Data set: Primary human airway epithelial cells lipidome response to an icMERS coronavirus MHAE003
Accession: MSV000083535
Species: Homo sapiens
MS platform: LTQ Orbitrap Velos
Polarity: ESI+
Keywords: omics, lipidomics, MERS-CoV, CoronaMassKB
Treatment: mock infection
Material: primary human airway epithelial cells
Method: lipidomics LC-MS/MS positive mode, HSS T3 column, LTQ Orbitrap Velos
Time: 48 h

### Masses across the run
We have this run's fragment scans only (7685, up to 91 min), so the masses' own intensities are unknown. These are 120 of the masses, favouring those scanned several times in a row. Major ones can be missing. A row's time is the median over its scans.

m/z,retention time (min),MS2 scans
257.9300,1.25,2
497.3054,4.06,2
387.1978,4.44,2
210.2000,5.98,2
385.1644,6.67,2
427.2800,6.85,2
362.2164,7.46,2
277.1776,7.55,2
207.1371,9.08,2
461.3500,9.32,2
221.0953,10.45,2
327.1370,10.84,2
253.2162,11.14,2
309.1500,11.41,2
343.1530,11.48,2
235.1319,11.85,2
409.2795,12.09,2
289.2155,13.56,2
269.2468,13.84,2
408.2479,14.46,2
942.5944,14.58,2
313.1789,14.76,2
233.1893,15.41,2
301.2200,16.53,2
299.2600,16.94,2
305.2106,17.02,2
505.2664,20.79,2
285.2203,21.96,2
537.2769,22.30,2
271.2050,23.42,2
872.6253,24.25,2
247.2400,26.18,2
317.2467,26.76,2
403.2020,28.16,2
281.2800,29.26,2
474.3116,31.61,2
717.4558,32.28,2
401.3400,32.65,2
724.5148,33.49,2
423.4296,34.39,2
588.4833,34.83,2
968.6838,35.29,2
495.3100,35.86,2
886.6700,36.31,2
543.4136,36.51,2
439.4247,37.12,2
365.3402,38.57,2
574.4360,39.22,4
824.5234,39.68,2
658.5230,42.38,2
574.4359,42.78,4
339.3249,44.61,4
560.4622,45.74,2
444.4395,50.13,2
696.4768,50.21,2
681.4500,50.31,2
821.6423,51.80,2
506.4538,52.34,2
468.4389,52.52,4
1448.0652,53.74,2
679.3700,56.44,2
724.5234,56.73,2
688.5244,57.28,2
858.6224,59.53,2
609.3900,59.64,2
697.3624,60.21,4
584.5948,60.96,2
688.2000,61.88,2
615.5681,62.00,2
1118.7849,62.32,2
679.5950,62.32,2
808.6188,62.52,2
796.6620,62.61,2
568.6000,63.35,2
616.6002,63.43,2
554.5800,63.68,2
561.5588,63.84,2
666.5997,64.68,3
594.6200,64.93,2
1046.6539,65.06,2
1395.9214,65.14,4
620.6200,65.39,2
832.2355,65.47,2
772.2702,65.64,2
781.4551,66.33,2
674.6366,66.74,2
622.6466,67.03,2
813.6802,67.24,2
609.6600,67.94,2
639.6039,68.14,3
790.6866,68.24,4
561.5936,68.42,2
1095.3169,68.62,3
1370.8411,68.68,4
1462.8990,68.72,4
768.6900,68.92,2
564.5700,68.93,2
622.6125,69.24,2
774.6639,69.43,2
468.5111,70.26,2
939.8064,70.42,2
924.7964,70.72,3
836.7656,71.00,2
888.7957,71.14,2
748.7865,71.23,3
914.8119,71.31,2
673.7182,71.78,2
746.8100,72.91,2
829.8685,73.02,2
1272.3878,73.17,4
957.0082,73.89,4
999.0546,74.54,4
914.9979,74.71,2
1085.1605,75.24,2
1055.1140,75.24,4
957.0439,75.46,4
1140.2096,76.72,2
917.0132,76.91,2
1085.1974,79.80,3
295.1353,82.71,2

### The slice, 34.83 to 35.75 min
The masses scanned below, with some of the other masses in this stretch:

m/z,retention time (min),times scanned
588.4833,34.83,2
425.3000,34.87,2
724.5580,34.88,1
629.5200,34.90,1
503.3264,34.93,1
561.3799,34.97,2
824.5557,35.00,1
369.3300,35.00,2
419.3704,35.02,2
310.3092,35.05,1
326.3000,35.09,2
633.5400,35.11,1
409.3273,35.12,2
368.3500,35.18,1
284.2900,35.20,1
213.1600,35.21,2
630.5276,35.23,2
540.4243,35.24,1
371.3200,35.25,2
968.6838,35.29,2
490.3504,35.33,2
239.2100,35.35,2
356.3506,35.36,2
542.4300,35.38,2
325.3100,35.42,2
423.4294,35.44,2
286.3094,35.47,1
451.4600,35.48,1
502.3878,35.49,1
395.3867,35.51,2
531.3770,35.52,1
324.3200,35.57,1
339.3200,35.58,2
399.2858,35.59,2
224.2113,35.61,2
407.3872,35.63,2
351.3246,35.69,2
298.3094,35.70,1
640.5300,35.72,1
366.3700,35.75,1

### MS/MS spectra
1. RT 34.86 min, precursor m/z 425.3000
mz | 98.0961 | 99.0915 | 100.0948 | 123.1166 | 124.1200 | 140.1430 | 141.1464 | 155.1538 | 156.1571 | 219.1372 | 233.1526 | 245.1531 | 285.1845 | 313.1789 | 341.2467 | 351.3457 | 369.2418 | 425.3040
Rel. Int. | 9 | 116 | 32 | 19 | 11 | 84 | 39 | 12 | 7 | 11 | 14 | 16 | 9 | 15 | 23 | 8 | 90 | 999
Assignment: Fragments with one fitting formula: 155.1538 C9H19N2+, 140.1430 C9H18N+, 123.1166 C9H15+, 99.0915 C5H11N2+, 98.0961 C6H12N+. Formula: undetermined. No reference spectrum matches.

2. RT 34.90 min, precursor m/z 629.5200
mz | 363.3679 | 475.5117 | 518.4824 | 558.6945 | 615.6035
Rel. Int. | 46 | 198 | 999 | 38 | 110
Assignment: Likely inorganic or metal-containing ion. A better scan would help confirm this.

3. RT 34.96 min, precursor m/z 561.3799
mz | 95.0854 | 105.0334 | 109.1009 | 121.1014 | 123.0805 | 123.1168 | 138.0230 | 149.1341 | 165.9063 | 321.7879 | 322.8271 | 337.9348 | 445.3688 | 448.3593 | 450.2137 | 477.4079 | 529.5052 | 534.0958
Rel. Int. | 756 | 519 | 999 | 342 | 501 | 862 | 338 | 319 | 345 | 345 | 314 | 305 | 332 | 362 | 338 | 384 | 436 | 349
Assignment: Fragments with one fitting formula: 123.1168 C9H15+, 123.0805 C8H11O+, 121.1014 C9H13+, 109.1009 C8H13+, 95.0854 C7H11+. Formula: undetermined. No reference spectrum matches.

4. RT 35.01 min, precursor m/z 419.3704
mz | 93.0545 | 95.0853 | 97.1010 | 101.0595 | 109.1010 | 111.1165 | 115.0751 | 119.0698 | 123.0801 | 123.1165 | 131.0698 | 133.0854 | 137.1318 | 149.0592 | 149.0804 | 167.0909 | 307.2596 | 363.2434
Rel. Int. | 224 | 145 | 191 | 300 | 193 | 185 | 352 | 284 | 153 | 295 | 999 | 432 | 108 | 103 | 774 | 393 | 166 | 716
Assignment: C24H51O5+; most likely C24H50O5 as [M+H]+. No structure assigned.
Chance of each structure for C24H50O5 [M+H]+: 0.19 CC(C)CCCCCCCCCCCCCCCOCC(O)COCC(O)CO | 0.09 3-(2-hydroxy-3-octadecoxypropoxy)propane-1,2-diol, CCCCCCCCCCCCCCCCCCOCC(O)COCC(O)CO | 0.72 other
Annotated peaks: 167.0909 C6H15O5+ | 149.0804 C6H13O4+ | 137.1318 C10H17+ | 131.0698 C6H11O3+ | 123.1165 C9H15+ | 123.0801 C8H11O+ | 119.0698 C5H11O3+ | 115.0751 C6H11O2+ | 111.1165 C8H15+ | 109.1010 C8H13+ | 101.0595 C5H9O2+ | 97.1010 C7H13+ | 95.0853 C7H11+ | 93.0545 C3H9O3+

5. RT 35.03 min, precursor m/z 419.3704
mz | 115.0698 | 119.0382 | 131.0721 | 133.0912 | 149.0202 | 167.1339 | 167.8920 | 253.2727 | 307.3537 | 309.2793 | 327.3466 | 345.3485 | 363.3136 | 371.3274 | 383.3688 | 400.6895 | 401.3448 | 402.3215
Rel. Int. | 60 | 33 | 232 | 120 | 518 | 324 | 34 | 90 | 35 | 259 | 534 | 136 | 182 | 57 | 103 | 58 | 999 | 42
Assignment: Best ion formula, uncertain: C24H51O5+. A better scan would help confirm this. Much of the strong signal is not assigned to this ion.

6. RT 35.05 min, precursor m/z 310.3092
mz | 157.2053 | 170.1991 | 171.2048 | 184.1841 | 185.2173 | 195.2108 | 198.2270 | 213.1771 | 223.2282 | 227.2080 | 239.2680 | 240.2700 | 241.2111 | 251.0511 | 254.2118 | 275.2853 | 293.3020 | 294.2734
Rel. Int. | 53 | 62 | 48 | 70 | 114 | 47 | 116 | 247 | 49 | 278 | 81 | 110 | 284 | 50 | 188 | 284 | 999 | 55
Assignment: Best ion formula, uncertain: C20H40NO+. A better scan would help confirm this. Much of the strong signal is not assigned to this ion.

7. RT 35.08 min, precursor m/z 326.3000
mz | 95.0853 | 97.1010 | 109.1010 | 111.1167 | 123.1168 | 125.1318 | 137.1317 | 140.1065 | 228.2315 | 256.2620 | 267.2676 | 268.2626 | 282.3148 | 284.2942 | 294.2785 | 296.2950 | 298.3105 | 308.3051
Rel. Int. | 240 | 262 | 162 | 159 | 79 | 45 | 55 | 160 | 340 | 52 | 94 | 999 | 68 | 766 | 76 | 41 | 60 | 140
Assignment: Fragments with one fitting formula: 123.1168 C9H15+, 111.1167 C8H15+, 109.1010 C8H13+, 97.1010 C7H13+, 95.0853 C7H11+. Formula: undetermined. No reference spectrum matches.

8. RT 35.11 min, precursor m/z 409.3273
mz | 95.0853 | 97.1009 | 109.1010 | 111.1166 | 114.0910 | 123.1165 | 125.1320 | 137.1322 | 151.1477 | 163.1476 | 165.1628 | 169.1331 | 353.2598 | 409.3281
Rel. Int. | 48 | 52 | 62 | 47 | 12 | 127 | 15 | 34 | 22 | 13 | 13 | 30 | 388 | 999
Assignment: Fragments with one fitting formula: 151.1477 C11H19+, 137.1322 C10H17+, 123.1165 C9H15+, 111.1166 C8H15+, 109.1010 C8H13+, 97.1009 C7H13+, 95.0853 C7H11+. Formula: undetermined. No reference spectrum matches.

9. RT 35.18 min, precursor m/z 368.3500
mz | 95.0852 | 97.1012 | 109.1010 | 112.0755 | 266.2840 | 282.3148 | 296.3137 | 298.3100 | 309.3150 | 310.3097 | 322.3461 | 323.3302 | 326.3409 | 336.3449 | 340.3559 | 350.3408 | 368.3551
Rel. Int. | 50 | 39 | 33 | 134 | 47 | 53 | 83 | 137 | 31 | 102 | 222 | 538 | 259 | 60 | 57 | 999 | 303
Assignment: Formula only (level 4): C23H45NO2, [M+H]+.
Annotated peaks: 368.3551 C23H46NO2+ (precursor) | 350.3408 C23H44NO+ (loss of H2O) | 340.3559 C22H46NO+ (loss of CO) | 326.3409 C21H44NO+ (loss of C2H2O) | 323.3302 C22H43O+ (loss of CH3NO) | 322.3461 C22H44N+ (loss of CH2O2) | 310.3097 C20H40NO+ (loss of C3H6O) | 298.3100 C19H40NO+ (loss of C4H6O) | 282.3148 C19H40N+ (loss of C4H6O2) | 266.2840 C18H36N+ | 112.0755 C6H10NO+ | 95.0852 C7H11+

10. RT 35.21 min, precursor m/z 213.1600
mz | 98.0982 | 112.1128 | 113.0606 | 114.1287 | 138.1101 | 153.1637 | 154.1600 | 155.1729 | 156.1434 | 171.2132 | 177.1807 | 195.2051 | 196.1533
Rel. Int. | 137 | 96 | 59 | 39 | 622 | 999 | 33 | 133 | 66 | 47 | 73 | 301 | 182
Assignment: Composition C11H21N2O2+; not identified further. A better scan would help confirm this. Much of the strong signal is not assigned to this ion.

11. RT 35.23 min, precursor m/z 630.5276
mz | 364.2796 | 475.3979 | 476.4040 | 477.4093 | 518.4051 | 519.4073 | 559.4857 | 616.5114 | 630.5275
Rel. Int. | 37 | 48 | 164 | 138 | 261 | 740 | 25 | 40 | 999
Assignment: Likely inorganic or metal-containing ion. A better scan would help confirm this.

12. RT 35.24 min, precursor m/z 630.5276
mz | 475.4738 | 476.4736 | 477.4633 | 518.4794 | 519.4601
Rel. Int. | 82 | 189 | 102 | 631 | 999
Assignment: Likely inorganic or metal-containing ion. A better scan would help confirm this.

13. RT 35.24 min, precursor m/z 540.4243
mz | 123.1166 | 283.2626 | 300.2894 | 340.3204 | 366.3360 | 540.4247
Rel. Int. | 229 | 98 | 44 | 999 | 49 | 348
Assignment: C31H58NO6+; most likely C31H57NO6 as [M+H]+. No structure assigned.
Chance of each structure for C31H57NO6 [M+H]+: 0.22 CCCCCCCCCCCCCCCC(=O)OCCN1C(C)(C)CC(OC(=O)CCC(=O)O)CC1(C)C (in silico) | 0.78 other
Annotated peaks: 540.4247 C31H58NO6+ (precursor) | 366.3360 C23H44NO2+ | 340.3204 C21H42NO2+ | 300.2894 C18H38NO2+ | 283.2626 C18H35O2+ | 123.1166 C9H15+

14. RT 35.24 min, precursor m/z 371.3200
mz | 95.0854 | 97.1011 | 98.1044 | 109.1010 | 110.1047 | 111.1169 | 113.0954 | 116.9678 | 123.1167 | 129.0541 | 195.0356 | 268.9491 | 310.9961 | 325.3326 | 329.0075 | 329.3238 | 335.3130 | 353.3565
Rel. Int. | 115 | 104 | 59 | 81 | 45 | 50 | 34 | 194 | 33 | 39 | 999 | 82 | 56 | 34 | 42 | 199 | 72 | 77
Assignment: Fragments with one fitting formula: 109.1010 C8H13+, 97.1011 C7H13+, 95.0854 C7H11+. Formula: undetermined. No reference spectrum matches.

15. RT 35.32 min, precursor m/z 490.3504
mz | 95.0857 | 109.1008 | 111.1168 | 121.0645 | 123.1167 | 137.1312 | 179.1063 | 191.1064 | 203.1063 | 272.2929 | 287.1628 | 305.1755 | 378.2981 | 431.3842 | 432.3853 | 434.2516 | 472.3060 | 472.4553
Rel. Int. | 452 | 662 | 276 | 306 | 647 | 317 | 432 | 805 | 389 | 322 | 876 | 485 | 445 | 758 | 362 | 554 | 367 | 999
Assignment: Best ion formula, uncertain: C29H48NO5+. A better scan would help confirm this.
Annotated peaks: 378.2981 C23H40NO3+ | 305.1755 C18H25O4+ | 287.1628 C18H23O3+ | 272.2929 C17H38NO+ | 203.1063 C13H15O2+ | 191.1064 C12H15O2+ | 179.1063 C11H15O2+ | 137.1312 C10H17+ | 123.1167 C9H15+ | 121.0645 C8H9O+ | 111.1168 C8H15+ | 109.1008 C8H13+ | 95.0857 C7H11+

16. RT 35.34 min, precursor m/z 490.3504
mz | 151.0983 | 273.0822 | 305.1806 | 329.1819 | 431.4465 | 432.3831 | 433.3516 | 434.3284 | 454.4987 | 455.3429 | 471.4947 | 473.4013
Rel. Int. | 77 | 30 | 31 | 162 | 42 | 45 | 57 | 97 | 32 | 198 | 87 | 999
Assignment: Best ion formula, uncertain: C29H48NO5+. A better scan would help confirm this. Much of the strong signal is not assigned to this ion.

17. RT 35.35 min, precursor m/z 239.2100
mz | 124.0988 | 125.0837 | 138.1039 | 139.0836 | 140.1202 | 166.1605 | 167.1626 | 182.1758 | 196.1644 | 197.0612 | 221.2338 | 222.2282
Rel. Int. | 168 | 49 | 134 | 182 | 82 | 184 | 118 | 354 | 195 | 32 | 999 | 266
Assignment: Composition C14H27N2O+; not identified further. A better scan would help confirm this. Much of the strong signal is not assigned to this ion.

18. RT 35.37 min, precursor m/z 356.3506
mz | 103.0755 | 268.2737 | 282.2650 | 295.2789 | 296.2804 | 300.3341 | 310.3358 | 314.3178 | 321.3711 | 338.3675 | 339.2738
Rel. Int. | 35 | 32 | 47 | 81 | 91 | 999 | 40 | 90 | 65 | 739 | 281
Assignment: Best ion formula, uncertain: C22H46NO2+. Much of the strong signal is not assigned to this ion.

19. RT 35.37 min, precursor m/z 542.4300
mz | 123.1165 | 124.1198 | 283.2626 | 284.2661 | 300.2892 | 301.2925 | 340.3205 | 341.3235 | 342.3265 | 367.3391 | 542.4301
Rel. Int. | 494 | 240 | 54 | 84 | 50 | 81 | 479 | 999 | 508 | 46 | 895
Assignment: Best ion formula, uncertain: C31H58NO6+. What was isolated is the M+2 isotope of that ion.

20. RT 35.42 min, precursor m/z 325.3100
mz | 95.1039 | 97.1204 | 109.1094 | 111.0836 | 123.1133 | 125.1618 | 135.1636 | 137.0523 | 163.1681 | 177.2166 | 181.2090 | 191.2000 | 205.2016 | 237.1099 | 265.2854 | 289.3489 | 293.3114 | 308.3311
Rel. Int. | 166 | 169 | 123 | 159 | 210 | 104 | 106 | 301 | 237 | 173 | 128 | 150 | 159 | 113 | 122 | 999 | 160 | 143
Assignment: Composition C21H41O2+; not identified further. A better scan would help confirm this. Much of the strong signal is not assigned to this ion.

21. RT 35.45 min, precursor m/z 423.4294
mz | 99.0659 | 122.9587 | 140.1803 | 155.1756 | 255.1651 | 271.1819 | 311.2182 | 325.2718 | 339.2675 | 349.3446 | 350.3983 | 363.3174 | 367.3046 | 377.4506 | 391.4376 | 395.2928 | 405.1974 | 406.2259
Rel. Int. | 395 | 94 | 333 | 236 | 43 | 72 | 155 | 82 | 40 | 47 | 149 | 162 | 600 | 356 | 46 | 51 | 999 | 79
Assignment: Best ion formula, uncertain: C27H55N2O+. A better scan would help confirm this. Much of the strong signal is not assigned to this ion.

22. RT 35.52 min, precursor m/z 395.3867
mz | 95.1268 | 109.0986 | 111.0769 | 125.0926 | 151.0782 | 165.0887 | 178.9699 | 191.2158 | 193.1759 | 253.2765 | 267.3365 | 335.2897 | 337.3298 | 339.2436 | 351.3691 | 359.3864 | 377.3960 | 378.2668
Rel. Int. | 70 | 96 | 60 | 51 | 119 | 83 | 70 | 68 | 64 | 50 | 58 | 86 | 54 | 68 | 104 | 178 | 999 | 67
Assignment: Composition C26H51O2+; not identified further. A better scan would help confirm this. Much of the strong signal is not assigned to this ion.

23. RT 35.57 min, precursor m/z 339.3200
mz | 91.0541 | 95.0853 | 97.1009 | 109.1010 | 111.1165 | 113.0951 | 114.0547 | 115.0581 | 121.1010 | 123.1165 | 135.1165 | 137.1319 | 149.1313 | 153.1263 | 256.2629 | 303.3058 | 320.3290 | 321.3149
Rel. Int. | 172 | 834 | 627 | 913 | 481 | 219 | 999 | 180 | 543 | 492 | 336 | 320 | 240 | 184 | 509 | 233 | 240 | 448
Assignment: Fragments with one fitting formula: 137.1319 C10H17+, 135.1165 C10H15+, 123.1165 C9H15+, 121.1010 C9H13+, 114.0547 C5H8NO2+, 111.1165 C8H15+, 109.1010 C8H13+, 97.1009 C7H13+, 95.0853 C7H11+, 91.0541 C7H7+. Formula: undetermined. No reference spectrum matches.

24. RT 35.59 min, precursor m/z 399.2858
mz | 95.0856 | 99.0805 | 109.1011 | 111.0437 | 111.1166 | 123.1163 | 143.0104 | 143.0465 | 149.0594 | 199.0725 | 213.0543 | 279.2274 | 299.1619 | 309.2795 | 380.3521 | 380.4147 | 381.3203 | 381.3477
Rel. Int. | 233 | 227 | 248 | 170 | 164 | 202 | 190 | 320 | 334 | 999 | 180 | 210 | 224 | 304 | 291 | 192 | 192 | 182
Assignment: Fragments with one fitting formula: 123.1163 C9H15+, 111.1166 C8H15+, 109.1011 C8H13+, 95.0856 C7H11+. Formula candidates: C24H40NaO3+ 0.19. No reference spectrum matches.

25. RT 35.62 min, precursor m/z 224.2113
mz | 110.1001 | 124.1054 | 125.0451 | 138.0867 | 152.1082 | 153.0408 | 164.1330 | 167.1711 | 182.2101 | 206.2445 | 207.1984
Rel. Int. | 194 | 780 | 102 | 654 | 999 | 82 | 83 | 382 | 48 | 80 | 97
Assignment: Best ion formula, uncertain: C13H26N3+. A better scan would help confirm this. Much of the strong signal is not assigned to this ion.

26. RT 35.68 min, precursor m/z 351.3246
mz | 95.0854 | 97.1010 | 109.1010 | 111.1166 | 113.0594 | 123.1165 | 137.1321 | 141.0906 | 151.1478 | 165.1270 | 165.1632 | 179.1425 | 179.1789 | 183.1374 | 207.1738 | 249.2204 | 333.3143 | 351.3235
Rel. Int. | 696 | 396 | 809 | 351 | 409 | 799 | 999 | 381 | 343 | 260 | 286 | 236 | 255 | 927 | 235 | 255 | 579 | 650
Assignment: Composition C23H43O2+; not identified further.
Annotated peaks: 351.3235 C23H43O2+ (precursor) | 333.3143 C23H41O+ (loss of H2O) | 249.2204 C17H29O+ | 207.1738 C14H23O+ | 183.1374 C11H19O2+ | 179.1789 C13H23+ | 179.1425 C12H19O+ | 165.1632 C12H21+ | 165.1270 C11H17O+ | 151.1478 C11H19+ | 141.0906 C8H13O2+ | 137.1321 C10H17+ | 123.1165 C9H15+ | 113.0594 C6H9O2+ | 111.1166 C8H15+ | 109.1010 C8H13+ | 97.1010 C7H13+ | 95.0854 C7H11+

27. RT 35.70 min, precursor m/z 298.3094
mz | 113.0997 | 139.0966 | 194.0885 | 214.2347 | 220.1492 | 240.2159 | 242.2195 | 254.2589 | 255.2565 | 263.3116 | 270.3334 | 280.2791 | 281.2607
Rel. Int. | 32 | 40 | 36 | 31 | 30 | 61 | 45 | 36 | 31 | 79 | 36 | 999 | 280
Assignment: Best ion formula, uncertain: C19H40NO+. Much of the strong signal is not assigned to this ion.

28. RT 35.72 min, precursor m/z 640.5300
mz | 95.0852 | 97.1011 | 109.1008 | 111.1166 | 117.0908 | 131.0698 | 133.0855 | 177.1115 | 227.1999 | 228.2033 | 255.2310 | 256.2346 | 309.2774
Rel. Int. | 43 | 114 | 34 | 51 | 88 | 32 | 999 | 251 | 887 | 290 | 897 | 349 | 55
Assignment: [M+NH4]+ of C34H70O9; a weak lead is CCCCCCCCCCCCCCCCCCOCCOCCOCCOCCOCCOCCOCCOCCO or something close to it. Class: Organooxygen compounds.
Annotated peaks: 309.2774 C20H37O2+ | 255.2310 C16H31O2+ | 227.1999 C14H27O2+ | 117.0908 C6H13O2+ | 111.1166 C8H15+ | 97.1011 C7H13+ | 95.0852 C7H11+

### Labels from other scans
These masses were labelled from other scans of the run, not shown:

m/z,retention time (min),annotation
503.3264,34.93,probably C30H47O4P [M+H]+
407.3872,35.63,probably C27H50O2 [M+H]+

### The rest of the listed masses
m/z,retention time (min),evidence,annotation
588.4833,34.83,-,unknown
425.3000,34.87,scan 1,unknown
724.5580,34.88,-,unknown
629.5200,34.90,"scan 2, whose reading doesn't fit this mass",unknown
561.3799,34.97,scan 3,unknown
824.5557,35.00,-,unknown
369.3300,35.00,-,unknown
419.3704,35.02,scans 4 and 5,probably C24H50O5 [M+H]+
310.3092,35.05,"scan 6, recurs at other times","tentatively C20H40NO+ (the spectrum may be mixed) (perhaps background, or a peak's tail)"
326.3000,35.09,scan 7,unknown
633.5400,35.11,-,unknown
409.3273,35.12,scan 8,unknown
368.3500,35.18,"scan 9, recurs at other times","probably C23H45NO2 [M+H]+ (perhaps background, or a peak's tail)"
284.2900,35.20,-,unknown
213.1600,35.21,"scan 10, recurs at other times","probably C11H21N2O2+ (the spectrum may be mixed) (perhaps background, or a peak's tail)"
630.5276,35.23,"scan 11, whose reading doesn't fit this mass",unknown
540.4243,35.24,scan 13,probably C31H57NO6 [M+H]+
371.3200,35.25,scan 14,unknown
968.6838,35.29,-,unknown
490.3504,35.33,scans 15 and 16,tentatively C29H48NO5+
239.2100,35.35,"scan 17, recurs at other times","probably C14H27N2O+ (the spectrum may be mixed) (perhaps background, or a peak's tail)"
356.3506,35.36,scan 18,tentatively C22H46NO2+ (the spectrum may be mixed)
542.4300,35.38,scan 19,perhaps an isotope peak of C31H58NO6+
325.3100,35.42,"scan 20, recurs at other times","probably C21H41O2+ (the spectrum may be mixed) (perhaps background, or a peak's tail)"
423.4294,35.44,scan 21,tentatively C27H55N2O+ (the spectrum may be mixed)
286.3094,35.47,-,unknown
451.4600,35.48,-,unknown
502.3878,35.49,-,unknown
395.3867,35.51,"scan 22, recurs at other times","probably C26H51O2+ (the spectrum may be mixed) (perhaps background, or a peak's tail)"
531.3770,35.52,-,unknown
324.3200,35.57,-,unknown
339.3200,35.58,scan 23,unknown
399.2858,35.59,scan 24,unknown
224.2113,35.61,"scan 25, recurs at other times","tentatively C13H26N3+ (the spectrum may be mixed) (perhaps background, or a peak's tail)"
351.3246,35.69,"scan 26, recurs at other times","C23H43O2+ (perhaps background, or a peak's tail)"
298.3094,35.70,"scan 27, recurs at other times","tentatively C19H40NO+ (the spectrum may be mixed) (perhaps background, or a peak's tail)"
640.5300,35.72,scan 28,"tentatively CCCCCCCCCCCCCCCCCCOCCOCCOCCOCCOCCOCCOCCOCCO or an isomer, C34H70O9 [M+NH4]+, usually a lab contaminant"
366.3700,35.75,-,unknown